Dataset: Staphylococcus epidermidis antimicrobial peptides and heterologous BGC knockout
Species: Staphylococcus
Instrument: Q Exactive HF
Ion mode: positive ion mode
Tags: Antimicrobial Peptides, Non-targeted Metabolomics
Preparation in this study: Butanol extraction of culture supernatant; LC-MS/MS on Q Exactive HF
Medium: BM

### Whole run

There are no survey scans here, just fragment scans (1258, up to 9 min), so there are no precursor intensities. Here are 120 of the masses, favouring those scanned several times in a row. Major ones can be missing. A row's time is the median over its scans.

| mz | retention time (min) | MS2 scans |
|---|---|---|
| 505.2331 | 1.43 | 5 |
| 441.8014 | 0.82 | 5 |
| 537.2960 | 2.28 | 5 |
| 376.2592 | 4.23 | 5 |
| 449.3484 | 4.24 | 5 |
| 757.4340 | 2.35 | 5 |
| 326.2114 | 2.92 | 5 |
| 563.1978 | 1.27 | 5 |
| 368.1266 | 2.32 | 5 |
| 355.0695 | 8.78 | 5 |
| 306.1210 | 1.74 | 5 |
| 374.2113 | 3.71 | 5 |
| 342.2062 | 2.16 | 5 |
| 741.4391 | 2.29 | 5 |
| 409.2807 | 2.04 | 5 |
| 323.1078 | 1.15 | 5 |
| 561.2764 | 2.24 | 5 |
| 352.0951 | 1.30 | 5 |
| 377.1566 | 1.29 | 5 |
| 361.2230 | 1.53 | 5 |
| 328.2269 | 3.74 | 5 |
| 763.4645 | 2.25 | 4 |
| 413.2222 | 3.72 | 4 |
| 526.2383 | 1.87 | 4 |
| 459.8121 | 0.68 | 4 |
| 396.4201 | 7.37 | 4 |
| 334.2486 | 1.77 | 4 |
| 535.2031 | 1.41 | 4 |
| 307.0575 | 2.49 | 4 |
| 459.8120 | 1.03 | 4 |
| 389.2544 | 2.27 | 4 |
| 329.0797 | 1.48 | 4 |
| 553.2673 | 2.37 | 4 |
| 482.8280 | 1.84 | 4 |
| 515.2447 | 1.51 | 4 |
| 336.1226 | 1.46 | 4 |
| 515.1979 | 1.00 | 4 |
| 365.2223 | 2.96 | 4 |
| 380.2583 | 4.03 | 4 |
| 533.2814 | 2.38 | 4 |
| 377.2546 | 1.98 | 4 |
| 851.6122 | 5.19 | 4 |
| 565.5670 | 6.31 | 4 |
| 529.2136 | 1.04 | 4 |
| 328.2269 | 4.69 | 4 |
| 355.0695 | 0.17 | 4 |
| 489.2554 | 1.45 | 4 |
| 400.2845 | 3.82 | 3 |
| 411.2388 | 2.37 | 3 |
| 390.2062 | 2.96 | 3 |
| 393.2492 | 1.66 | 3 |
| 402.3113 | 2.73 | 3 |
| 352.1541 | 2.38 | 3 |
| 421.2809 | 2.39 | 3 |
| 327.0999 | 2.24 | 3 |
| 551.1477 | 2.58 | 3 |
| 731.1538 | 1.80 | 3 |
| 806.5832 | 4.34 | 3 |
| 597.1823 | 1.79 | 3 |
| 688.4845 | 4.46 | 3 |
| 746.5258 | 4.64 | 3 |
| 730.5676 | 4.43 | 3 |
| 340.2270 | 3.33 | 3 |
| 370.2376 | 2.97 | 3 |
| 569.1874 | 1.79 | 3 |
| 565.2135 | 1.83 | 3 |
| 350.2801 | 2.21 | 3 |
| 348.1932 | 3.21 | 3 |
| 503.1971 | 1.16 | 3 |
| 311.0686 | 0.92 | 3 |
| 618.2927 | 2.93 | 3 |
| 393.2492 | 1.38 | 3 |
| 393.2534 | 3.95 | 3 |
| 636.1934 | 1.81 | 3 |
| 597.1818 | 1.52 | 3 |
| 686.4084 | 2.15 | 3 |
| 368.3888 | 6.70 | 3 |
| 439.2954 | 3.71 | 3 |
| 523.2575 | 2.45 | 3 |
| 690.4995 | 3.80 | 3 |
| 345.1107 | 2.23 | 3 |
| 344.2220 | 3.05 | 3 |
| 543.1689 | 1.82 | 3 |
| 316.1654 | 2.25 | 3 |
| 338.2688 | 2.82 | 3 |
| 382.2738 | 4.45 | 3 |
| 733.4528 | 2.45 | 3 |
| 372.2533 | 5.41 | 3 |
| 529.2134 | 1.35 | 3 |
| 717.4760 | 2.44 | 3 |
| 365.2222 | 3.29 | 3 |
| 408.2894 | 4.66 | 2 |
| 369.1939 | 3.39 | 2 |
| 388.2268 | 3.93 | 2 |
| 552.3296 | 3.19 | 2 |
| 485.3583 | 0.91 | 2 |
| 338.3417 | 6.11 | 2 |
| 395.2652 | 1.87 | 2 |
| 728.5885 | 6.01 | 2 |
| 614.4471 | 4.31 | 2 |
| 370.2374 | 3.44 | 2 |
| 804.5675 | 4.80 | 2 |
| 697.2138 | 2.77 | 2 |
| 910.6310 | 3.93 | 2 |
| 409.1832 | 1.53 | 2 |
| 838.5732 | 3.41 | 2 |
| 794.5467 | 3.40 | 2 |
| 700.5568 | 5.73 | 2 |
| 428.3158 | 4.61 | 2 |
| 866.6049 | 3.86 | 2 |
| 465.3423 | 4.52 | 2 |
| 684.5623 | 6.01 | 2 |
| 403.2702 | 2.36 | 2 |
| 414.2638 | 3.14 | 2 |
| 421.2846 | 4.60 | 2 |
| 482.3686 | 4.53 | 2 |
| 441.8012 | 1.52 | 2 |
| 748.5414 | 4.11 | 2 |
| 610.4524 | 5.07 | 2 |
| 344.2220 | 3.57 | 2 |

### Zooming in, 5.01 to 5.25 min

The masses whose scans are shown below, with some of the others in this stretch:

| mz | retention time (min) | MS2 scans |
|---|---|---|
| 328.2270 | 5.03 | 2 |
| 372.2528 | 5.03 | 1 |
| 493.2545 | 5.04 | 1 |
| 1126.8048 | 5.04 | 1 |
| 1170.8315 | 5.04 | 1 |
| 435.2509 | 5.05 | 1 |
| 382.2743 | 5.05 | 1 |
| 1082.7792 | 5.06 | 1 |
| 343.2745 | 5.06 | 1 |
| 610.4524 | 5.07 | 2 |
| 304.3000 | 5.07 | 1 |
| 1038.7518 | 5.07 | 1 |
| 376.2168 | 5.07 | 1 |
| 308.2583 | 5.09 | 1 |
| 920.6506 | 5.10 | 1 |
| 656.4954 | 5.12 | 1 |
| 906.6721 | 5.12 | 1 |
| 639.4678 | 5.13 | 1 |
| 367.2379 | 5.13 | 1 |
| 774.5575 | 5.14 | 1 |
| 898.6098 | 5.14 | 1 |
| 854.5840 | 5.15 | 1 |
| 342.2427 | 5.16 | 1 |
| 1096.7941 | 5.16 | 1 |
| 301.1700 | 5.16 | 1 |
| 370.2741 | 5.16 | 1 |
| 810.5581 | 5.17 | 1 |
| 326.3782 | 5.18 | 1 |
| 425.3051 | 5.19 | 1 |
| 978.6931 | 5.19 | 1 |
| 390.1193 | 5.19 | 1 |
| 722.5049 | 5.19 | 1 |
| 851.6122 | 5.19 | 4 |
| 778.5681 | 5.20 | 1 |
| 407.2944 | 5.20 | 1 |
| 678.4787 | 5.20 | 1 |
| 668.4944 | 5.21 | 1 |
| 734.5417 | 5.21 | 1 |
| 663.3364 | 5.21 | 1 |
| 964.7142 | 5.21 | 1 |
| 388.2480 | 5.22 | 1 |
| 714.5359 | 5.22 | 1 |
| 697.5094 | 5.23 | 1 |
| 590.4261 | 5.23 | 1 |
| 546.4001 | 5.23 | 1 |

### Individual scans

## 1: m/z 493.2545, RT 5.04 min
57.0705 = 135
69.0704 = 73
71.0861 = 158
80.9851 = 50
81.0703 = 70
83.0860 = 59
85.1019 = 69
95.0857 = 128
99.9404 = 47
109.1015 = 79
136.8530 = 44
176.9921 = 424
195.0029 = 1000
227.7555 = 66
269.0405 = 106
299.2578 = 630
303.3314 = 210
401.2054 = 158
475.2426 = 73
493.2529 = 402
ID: [M+Na]+ of LPG 15:0, C21H43O9P. (p = 0.91).
Peaks:
- m/z 493.2529 C21H43NaO9P+ precursor
- m/z 269.0405 C6H15NaO8P+
- m/z 195.0029 C3H9NaO6P+
- m/z 176.9921 C3H7NaO5P+
- m/z 109.1015 C8H13+
- m/z 95.0857 C7H11+
- m/z 85.1019 C6H13+
- m/z 83.0860 C6H11+
- m/z 81.0703 C6H9+
- m/z 71.0861 C5H11+
- m/z 69.0704 C5H9+
- m/z 57.0705 C4H9+

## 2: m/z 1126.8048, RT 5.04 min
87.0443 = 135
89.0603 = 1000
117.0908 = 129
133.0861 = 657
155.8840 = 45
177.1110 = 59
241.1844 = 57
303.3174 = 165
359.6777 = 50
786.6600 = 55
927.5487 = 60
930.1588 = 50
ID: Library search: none. No formula scored well. Fragments with one fitting formula: 133.0861 C6H13O3+, 117.0908 C6H13O2+, 89.0603 C4H9O2+, 87.0443 C4H7O2+. Often a marker: 133.0861 (polyethylene glycol unit), 89.0603 (polyethylene glycol unit); isomers are possible.

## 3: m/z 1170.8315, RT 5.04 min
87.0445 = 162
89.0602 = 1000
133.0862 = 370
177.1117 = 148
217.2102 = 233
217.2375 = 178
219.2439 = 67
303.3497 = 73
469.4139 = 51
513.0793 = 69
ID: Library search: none. No formula scored well. Fragments with one fitting formula: 133.0862 C6H13O3+, 89.0602 C4H9O2+, 87.0445 C4H7O2+. Often a marker: 133.0862 (polyethylene glycol unit), 89.0602 (polyethylene glycol unit); isomers are possible.

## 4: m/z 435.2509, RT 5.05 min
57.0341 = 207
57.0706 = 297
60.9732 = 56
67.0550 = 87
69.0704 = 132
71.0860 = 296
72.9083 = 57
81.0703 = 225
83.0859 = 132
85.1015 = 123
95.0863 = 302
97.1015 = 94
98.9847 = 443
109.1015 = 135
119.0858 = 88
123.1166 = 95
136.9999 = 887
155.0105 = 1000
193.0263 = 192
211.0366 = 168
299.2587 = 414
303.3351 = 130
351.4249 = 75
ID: Tentatively the lipid LPG 15:0 (C21H43O9P, [M+H-2H2O]+). (p = 0.64).
Peaks:
- m/z 299.2587 C18H35O3+
- m/z 211.0366 C6H12O6P+
- m/z 193.0263 C6H10O5P+
- m/z 155.0105 C3H8O5P+
- m/z 136.9999 C3H6O4P+
- m/z 123.1166 C9H15+
- m/z 119.0858 C9H11+
- m/z 109.1015 C8H13+
- m/z 98.9847 H4O4P+
- m/z 97.1015 C7H13+
- m/z 95.0863 C7H11+
- m/z 85.1015 C6H13+
- m/z 83.0859 C6H11+
- m/z 81.0703 C6H9+
- m/z 71.0860 C5H11+
- m/z 69.0704 C5H9+
- m/z 67.0550 C5H7+
- m/z 57.0706 C4H9+
- m/z 57.0341 C3H5O+

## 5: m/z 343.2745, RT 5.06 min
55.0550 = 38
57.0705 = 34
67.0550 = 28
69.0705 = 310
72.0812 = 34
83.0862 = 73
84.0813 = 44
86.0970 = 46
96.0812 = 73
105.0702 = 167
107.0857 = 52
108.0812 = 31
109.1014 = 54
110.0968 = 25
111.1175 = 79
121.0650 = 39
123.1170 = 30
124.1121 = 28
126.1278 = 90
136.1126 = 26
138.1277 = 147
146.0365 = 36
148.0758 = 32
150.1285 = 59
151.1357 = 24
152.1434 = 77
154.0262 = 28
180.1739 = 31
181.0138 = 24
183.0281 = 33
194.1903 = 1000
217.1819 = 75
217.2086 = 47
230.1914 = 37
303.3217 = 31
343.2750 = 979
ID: Ion formula probably C22H35N2O+. (p = 0.57).
Peaks:
- m/z 343.2750 C22H35N2O+ precursor
- m/z 194.1903 C13H24N+
- m/z 152.1434 C10H18N+
- m/z 150.1285 C10H16N+
- m/z 138.1277 C9H16N+
- m/z 126.1278 C8H16N+
- m/z 111.1175 C8H15+
- m/z 109.1014 C8H13+
- m/z 107.0857 C8H11+
- m/z 105.0702 C8H9+
- m/z 96.0812 C6H10N+
- m/z 86.0970 C5H12N+
- m/z 84.0813 C5H10N+
- m/z 83.0862 C6H11+
- m/z 69.0705 C5H9+

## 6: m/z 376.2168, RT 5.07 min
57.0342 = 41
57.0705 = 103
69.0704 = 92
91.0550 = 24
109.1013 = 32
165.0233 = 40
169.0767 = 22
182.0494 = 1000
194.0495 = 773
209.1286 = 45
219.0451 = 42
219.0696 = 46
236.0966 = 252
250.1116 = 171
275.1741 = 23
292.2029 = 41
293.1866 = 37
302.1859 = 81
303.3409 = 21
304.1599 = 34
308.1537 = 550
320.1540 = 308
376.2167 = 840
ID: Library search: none. No formula scored well. Mass differences fit C4H8 to 320.1540. Fragments with one fitting formula: 69.0704 C5H9+.

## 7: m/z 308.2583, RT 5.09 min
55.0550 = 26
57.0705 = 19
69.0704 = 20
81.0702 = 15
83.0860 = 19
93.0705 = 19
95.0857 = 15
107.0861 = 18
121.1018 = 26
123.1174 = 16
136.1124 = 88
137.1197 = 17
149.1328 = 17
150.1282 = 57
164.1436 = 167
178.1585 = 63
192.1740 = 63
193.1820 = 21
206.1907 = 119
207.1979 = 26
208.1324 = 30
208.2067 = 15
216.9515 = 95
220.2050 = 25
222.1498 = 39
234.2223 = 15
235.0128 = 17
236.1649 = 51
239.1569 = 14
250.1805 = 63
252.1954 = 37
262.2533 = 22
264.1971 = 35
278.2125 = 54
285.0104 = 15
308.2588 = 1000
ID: Composition C19H34NO2+; not identified further. (p = 0.99).
Peaks:
- m/z 308.2588 C19H34NO2+ precursor
- m/z 278.2125 C17H28NO2+
- m/z 264.1971 C16H26NO2+
- m/z 262.2533 C18H32N+
- m/z 250.1805 C15H24NO2+
- m/z 236.1649 C14H22NO2+
- m/z 234.2223 C16H28N+
- m/z 222.1498 C13H20NO2+
- m/z 208.2067 C14H26N+
- m/z 206.1907 C14H24N+
- m/z 164.1436 C11H18N+
- m/z 150.1282 C10H16N+
- m/z 149.1328 C11H17+
- m/z 136.1124 C9H14N+
- m/z 123.1174 C9H15+
- m/z 121.1018 C9H13+
- m/z 107.0861 C8H11+
- m/z 95.0857 C7H11+
- m/z 93.0705 C7H9+
- m/z 83.0860 C6H11+
- m/z 81.0702 C6H9+
- m/z 69.0704 C5H9+
- m/z 57.0705 C4H9+
- m/z 55.0550 C4H7+

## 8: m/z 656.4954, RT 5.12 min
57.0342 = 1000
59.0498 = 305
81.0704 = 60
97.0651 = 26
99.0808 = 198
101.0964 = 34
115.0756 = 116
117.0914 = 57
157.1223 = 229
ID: Ion C33H70NO11+, likely [M+NH4]+ of C33H66O11; structure open. (p = 0.96). Likely class: Organooxygen compounds.
Structure candidates for C33H66O11 [M+NH4]+, most likely first:
- C=CCOCC(C)OCC(C)OCC(C)OCC(C)OCC(C)OCC(C)OCC(C)OCC(C)OCC(C)OCC(C)O (in silico): 0.10
- C=CCOC(C)COC(C)COC(C)COC(C)COC(C)COC(C)COC(C)COC(C)COC(C)COC(C)CO (in silico): 0.08
- CCC(C)(C)C(=O)OCC(C)OCC(C)OCC(C)OCC(C)OCC(C)OCC(C)OCC(C)OCC(C)OCC(C)O: 0.03
- C=CCOCCCOCCCOCCCOCCCOCCCOCCCOCCCOCCCOCCCOCC(C)O: 0.03
- other: 0.76
Peaks:
- m/z 157.1223 C9H17O2+
- m/z 117.0914 C6H13O2+
- m/z 115.0756 C6H11O2+
- m/z 99.0808 C6H11O+
- m/z 81.0704 C6H9+
- m/z 59.0498 C3H7O+
- m/z 57.0342 C3H5O+

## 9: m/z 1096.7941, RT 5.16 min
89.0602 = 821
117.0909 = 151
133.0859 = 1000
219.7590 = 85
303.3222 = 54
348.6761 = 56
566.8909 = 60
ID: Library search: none. No formula scored well. Fragments with one fitting formula: 133.0859 C6H13O3+, 117.0909 C6H13O2+, 89.0602 C4H9O2+. Often a marker: 133.0859 (polyethylene glycol unit), 89.0602 (polyethylene glycol unit); isomers are possible.

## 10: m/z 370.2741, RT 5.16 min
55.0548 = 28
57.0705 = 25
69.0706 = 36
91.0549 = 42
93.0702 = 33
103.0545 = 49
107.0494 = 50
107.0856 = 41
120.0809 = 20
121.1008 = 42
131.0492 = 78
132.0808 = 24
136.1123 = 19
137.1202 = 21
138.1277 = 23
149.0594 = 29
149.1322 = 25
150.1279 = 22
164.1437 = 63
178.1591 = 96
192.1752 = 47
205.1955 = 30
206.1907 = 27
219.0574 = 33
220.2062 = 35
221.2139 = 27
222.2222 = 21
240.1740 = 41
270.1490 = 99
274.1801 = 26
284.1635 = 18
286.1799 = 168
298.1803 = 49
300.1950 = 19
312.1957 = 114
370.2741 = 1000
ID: Ion formula probably C24H36NO2+. (p = 0.70).
Peaks:
- m/z 370.2741 C24H36NO2+ precursor
- m/z 312.1957 C20H26NO2+
- m/z 298.1803 C19H24NO2+
- m/z 274.1801 C17H24NO2+
- m/z 270.1490 C17H20NO2+
- m/z 222.2222 C15H28N+
- m/z 220.2062 C15H26N+
- m/z 206.1907 C14H24N+
- m/z 205.1955 C15H25+
- m/z 192.1752 C13H22N+
- m/z 178.1591 C12H20N+
- m/z 164.1437 C11H18N+
- m/z 150.1279 C10H16N+
- m/z 149.1322 C11H17+
- m/z 149.0594 C9H9O2+
- m/z 138.1277 C9H16N+
- m/z 136.1123 C9H14N+
- m/z 132.0808 C9H10N+
- m/z 131.0492 C9H7O+
- m/z 121.1008 C9H13+
- m/z 120.0809 C8H10N+
- m/z 107.0856 C8H11+
- m/z 107.0494 C7H7O+
- m/z 103.0545 C8H7+
- m/z 93.0702 C7H9+
- m/z 91.0549 C7H7+
- m/z 69.0706 C5H9+
- m/z 57.0705 C4H9+
- m/z 55.0548 C4H7+

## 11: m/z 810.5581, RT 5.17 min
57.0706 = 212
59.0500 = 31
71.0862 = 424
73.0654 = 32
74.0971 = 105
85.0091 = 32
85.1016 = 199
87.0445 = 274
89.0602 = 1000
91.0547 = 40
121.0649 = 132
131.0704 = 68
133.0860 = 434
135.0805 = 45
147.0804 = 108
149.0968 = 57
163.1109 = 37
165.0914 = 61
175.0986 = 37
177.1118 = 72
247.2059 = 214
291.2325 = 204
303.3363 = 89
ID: Ion C41H80NO14+, likely [M+NH4]+ of C41H76O14; structure open. (p = 0.93). Likely class: Phenol ethers.
Structure candidates for C41H76O14 [M+NH4]+, most likely first:
- CCCCCCCCCc1ccc(OCCOCCOCCOCCOCCOCCOCCOCCOCCOCCOCCOCCOCCO)cc1: 0.46
- CCCCCCC(C)(C)c1ccc(OCCOCCOCCOCCOCCOCCOCCOCCOCCOCCOCCOCCOCCO)cc1: 0.07
- CCC(C)CCC(CC)c1ccc(OCCOCCOCCOCCOCCOCCOCCOCCOCCOCCOCCOCCOCCO)cc1: 0.05
- CCCCCC(C)(CC)c1ccc(OCCOCCOCCOCCOCCOCCOCCOCCOCCOCCOCCOCCOCCO)cc1: 0.04
- other: 0.38
Peaks:
- m/z 291.2325 C19H31O2+
- m/z 247.2059 C17H27O+
- m/z 177.1118 C8H17O4+
- m/z 165.0914 C10H13O2+
- m/z 149.0968 C10H13O+
- m/z 147.0804 C10H11O+
- m/z 135.0805 C9H11O+
- m/z 133.0860 C6H13O3+
- m/z 131.0704 C6H11O3+
- m/z 121.0649 C8H9O+
- m/z 91.0547 C7H7+
- m/z 89.0602 C4H9O2+
- m/z 87.0445 C4H7O2+
- m/z 85.1016 C6H13+
- m/z 71.0862 C5H11+
- m/z 57.0706 C4H9+

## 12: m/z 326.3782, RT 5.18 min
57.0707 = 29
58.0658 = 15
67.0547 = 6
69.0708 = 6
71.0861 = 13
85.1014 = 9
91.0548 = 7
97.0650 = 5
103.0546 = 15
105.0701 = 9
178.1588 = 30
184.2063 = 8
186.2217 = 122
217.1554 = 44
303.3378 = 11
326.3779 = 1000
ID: [M]+ of C22H48N: Didecyl-dimethylammonium, CCCCCCCCCC[N+](C)(C)CCCCCCCCCC, or an isomer much like it. (p = 0.95). Likely class: Organonitrogen compounds.
Peaks:
- m/z 326.3779 C22H48N+ precursor
- m/z 186.2217 C12H28N+
- m/z 184.2063 C12H26N+
- m/z 85.1014 C6H13+
- m/z 71.0861 C5H11+
- m/z 69.0708 C5H9+
- m/z 58.0658 C3H8N+
- m/z 57.0707 C4H9+

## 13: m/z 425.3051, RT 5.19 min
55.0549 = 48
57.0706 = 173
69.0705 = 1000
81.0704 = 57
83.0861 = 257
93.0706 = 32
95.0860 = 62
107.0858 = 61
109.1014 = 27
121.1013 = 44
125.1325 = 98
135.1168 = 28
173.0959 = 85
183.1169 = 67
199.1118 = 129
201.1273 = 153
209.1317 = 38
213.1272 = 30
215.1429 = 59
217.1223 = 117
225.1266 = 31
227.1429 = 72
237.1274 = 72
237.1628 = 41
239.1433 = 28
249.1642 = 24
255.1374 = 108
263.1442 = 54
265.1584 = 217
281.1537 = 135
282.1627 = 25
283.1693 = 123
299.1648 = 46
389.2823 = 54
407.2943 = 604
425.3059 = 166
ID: Composition C28H41O3+; not identified further. (p = 0.99).
Peaks:
- m/z 425.3059 C28H41O3+ precursor
- m/z 299.1648 C19H23O3+
- m/z 283.1693 C19H23O2+
- m/z 281.1537 C19H21O2+
- m/z 237.1274 C17H17O+
- m/z 227.1429 C16H19O+
- m/z 217.1223 C14H17O2+
- m/z 215.1429 C15H19O+
- m/z 201.1273 C14H17O+
- m/z 199.1118 C14H15O+
- m/z 183.1169 C14H15+
- m/z 173.0959 C12H13O+
- m/z 125.1325 C9H17+
- m/z 121.1013 C9H13+
- m/z 107.0858 C8H11+
- m/z 95.0860 C7H11+
- m/z 83.0861 C6H11+
- m/z 81.0704 C6H9+
- m/z 69.0705 C5H9+
- m/z 57.0706 C4H9+
- m/z 55.0549 C4H7+

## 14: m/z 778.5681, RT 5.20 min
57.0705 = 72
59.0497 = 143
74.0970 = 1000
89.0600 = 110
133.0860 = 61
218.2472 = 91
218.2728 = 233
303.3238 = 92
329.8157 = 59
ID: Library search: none. No formula scored well. Fragments with one fitting formula: 133.0860 C6H13O3+, 89.0600 C4H9O2+, 74.0970 C4H12N+, 59.0497 C3H7O+, 57.0705 C4H9+.

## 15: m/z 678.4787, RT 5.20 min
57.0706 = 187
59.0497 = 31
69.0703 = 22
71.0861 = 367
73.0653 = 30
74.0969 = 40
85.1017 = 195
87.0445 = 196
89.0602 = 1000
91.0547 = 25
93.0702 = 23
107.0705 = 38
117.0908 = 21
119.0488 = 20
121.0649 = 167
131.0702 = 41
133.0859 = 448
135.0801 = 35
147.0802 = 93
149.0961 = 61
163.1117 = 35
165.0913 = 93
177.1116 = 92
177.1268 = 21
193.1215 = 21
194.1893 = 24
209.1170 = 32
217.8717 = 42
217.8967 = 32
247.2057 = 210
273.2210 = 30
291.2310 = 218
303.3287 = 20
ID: [M+NH4]+ of C35H64O11; a weak lead is CCCCCCCCCc1ccc(OCCOCCOCCOCCOCCOCCOCCOCCOCCOCCO)cc1 or something close to it. (p = 0.52).
Structure candidates for C35H64O11 [M+NH4]+, most likely first:
- CCCCCCCCCc1ccc(OCCOCCOCCOCCOCCOCCOCCOCCOCCOCCO)cc1: 0.17
- CCCCCCC(C)(C)c1ccc(OCCOCCOCCOCCOCCOCCOCCOCCOCCOCCO)cc1: 0.14
- CC(C)CC(C)CC(C)c1ccc(OCCOCCOCCOCCOCCOCCOCCOCCOCCOCCO)cc1: 0.06
- other: 0.63
Peaks:
- m/z 247.2057 C17H27O+
- m/z 165.0913 C10H13O2+
- m/z 149.0961 C10H13O+
- m/z 147.0802 C10H11O+
- m/z 133.0859 C6H13O3+
- m/z 131.0702 C6H11O3+
- m/z 121.0649 C8H9O+
- m/z 89.0602 C4H9O2+
- m/z 87.0445 C4H7O2+
- m/z 85.1017 C6H13+
- m/z 71.0861 C5H11+
- m/z 57.0706 C4H9+

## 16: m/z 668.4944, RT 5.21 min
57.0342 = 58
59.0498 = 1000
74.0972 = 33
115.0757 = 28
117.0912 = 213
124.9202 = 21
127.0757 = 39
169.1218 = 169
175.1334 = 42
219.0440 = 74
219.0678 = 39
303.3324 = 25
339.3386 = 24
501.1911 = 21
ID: Ion formula probably C34H70NO11+. (p = 0.66). Likely class: Organooxygen compounds.
Peaks:
- m/z 175.1334 C9H19O3+
- m/z 169.1218 C10H17O2+
- m/z 117.0912 C6H13O2+
- m/z 59.0498 C3H7O+
- m/z 57.0342 C3H5O+

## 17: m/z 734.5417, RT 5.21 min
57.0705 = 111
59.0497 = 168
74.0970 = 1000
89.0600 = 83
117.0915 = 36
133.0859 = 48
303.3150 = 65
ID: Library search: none. Tentative formulas, best first: C39H76NO11+, score 0.68. Assuming C39H76NO11+: fragment formulas: 74.0970 C4H12N+, 59.0497 C3H7O+, 57.0705 C4H9+.

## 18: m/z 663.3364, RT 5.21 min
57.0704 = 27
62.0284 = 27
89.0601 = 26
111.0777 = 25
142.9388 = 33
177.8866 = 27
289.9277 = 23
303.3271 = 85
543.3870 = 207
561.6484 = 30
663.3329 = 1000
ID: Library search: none. No formula scored well. Fragments with one fitting formula: 89.0601 C4H9O2+, 57.0704 C4H9+.

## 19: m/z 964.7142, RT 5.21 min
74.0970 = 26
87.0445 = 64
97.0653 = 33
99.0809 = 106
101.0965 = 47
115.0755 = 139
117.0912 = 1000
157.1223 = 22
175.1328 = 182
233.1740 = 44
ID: [M+NH4]+ of C48H98O17, probably CC(O)COC(C)COC(C)COC(C)COC(C)COC(C)COC(C)COC(C)COC(C)COC(C)COC(C)COC(C)COC(C)COC(C)COC(C)COC(C)CO. (p = 0.75). Likely class: Organooxygen compounds.
Structure candidates for C48H98O17 [M+NH4]+, most likely first:
- CC(O)COC(C)COC(C)COC(C)COC(C)COC(C)COC(C)COC(C)COC(C)COC(C)COC(C)COC(C)COC(C)COC(C)COC(C)COC(C)CO: 0.75
- other: 0.25
Peaks:
- m/z 175.1328 C9H19O3+
- m/z 117.0912 C6H13O2+
- m/z 115.0755 C6H11O2+
- m/z 101.0965 C6H13O+
- m/z 99.0809 C6H11O+
- m/z 87.0445 C4H7O2+

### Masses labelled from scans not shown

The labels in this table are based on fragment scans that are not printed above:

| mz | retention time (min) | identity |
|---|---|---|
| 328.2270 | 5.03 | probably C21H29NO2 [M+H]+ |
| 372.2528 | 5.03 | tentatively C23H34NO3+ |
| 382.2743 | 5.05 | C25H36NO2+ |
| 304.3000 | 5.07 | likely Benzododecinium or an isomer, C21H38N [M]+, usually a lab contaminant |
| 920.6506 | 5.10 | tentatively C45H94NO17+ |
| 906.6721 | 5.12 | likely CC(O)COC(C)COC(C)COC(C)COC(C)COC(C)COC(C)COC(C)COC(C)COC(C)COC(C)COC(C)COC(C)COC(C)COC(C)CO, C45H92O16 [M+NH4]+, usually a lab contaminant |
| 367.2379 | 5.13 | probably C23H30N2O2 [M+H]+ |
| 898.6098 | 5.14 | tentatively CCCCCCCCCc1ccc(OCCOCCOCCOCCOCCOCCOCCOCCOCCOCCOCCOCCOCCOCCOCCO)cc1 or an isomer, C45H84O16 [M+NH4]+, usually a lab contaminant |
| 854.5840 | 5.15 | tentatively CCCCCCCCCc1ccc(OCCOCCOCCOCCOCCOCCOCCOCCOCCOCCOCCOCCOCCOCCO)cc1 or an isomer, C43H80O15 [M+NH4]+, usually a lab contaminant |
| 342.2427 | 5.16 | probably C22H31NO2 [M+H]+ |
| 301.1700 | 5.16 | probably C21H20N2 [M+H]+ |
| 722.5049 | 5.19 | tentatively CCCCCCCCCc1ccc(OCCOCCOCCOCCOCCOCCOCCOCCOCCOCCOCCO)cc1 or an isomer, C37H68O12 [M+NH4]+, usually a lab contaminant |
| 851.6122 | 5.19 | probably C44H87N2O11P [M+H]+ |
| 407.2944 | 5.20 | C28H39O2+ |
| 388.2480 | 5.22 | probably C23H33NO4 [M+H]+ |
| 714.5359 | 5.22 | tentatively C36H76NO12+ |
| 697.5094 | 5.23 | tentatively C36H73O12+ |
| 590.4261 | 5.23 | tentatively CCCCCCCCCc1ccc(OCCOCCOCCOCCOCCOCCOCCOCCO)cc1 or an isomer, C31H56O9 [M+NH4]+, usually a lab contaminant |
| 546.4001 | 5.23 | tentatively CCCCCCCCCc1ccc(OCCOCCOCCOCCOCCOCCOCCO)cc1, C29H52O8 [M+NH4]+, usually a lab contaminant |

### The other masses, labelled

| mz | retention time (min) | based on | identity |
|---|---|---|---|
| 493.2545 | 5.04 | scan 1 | LPG 15:0, C21H43O9P [M+Na]+ |
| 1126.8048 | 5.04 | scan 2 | not assigned |
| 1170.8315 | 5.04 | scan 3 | not assigned |
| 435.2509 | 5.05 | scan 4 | tentatively LPG 15:0, C21H43O9P [M+H-2H2O]+ |
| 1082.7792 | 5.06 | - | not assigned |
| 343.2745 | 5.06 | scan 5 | tentatively C22H35N2O+ |
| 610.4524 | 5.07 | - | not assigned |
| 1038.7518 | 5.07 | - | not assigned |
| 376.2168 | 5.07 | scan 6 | not assigned |
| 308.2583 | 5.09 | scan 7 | C19H34NO2+ |
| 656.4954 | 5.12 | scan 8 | probably C33H66O11 [M+NH4]+ |
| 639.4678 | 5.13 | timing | probably [M+H]+ of the molecule that gives 656.4954 (C33H66O11) |
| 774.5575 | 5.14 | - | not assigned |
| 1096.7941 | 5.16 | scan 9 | not assigned |
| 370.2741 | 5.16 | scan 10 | tentatively C24H36NO2+ |
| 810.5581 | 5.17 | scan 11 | probably C41H76O14 [M+NH4]+ |
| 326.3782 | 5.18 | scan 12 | Didecyl-dimethylammonium or an isomer, C22H48N [M]+, usually a lab contaminant |
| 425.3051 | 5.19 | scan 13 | C28H41O3+ |
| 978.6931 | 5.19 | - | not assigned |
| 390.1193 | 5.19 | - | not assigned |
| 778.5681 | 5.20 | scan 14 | not assigned |
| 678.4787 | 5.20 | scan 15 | tentatively CCCCCCCCCc1ccc(OCCOCCOCCOCCOCCOCCOCCOCCOCCOCCO)cc1 or an isomer, C35H64O11 [M+NH4]+, usually a lab contaminant |
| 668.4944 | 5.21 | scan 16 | tentatively C34H70NO11+ |
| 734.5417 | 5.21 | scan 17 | not assigned |
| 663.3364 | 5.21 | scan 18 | not assigned |
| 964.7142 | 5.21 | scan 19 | likely CC(O)COC(C)COC(C)COC(C)COC(C)COC(C)COC(C)COC(C)COC(C)COC(C)COC(C)COC(C)COC(C)COC(C)COC(C)COC(C)CO, C48H98O17 [M+NH4]+, usually a lab contaminant |

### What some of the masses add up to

- At 5.12 min, 2 masses probably come from one molecule, C33H66O11: 656.4954 [M+NH4]+ and 639.4678 [M+H]+.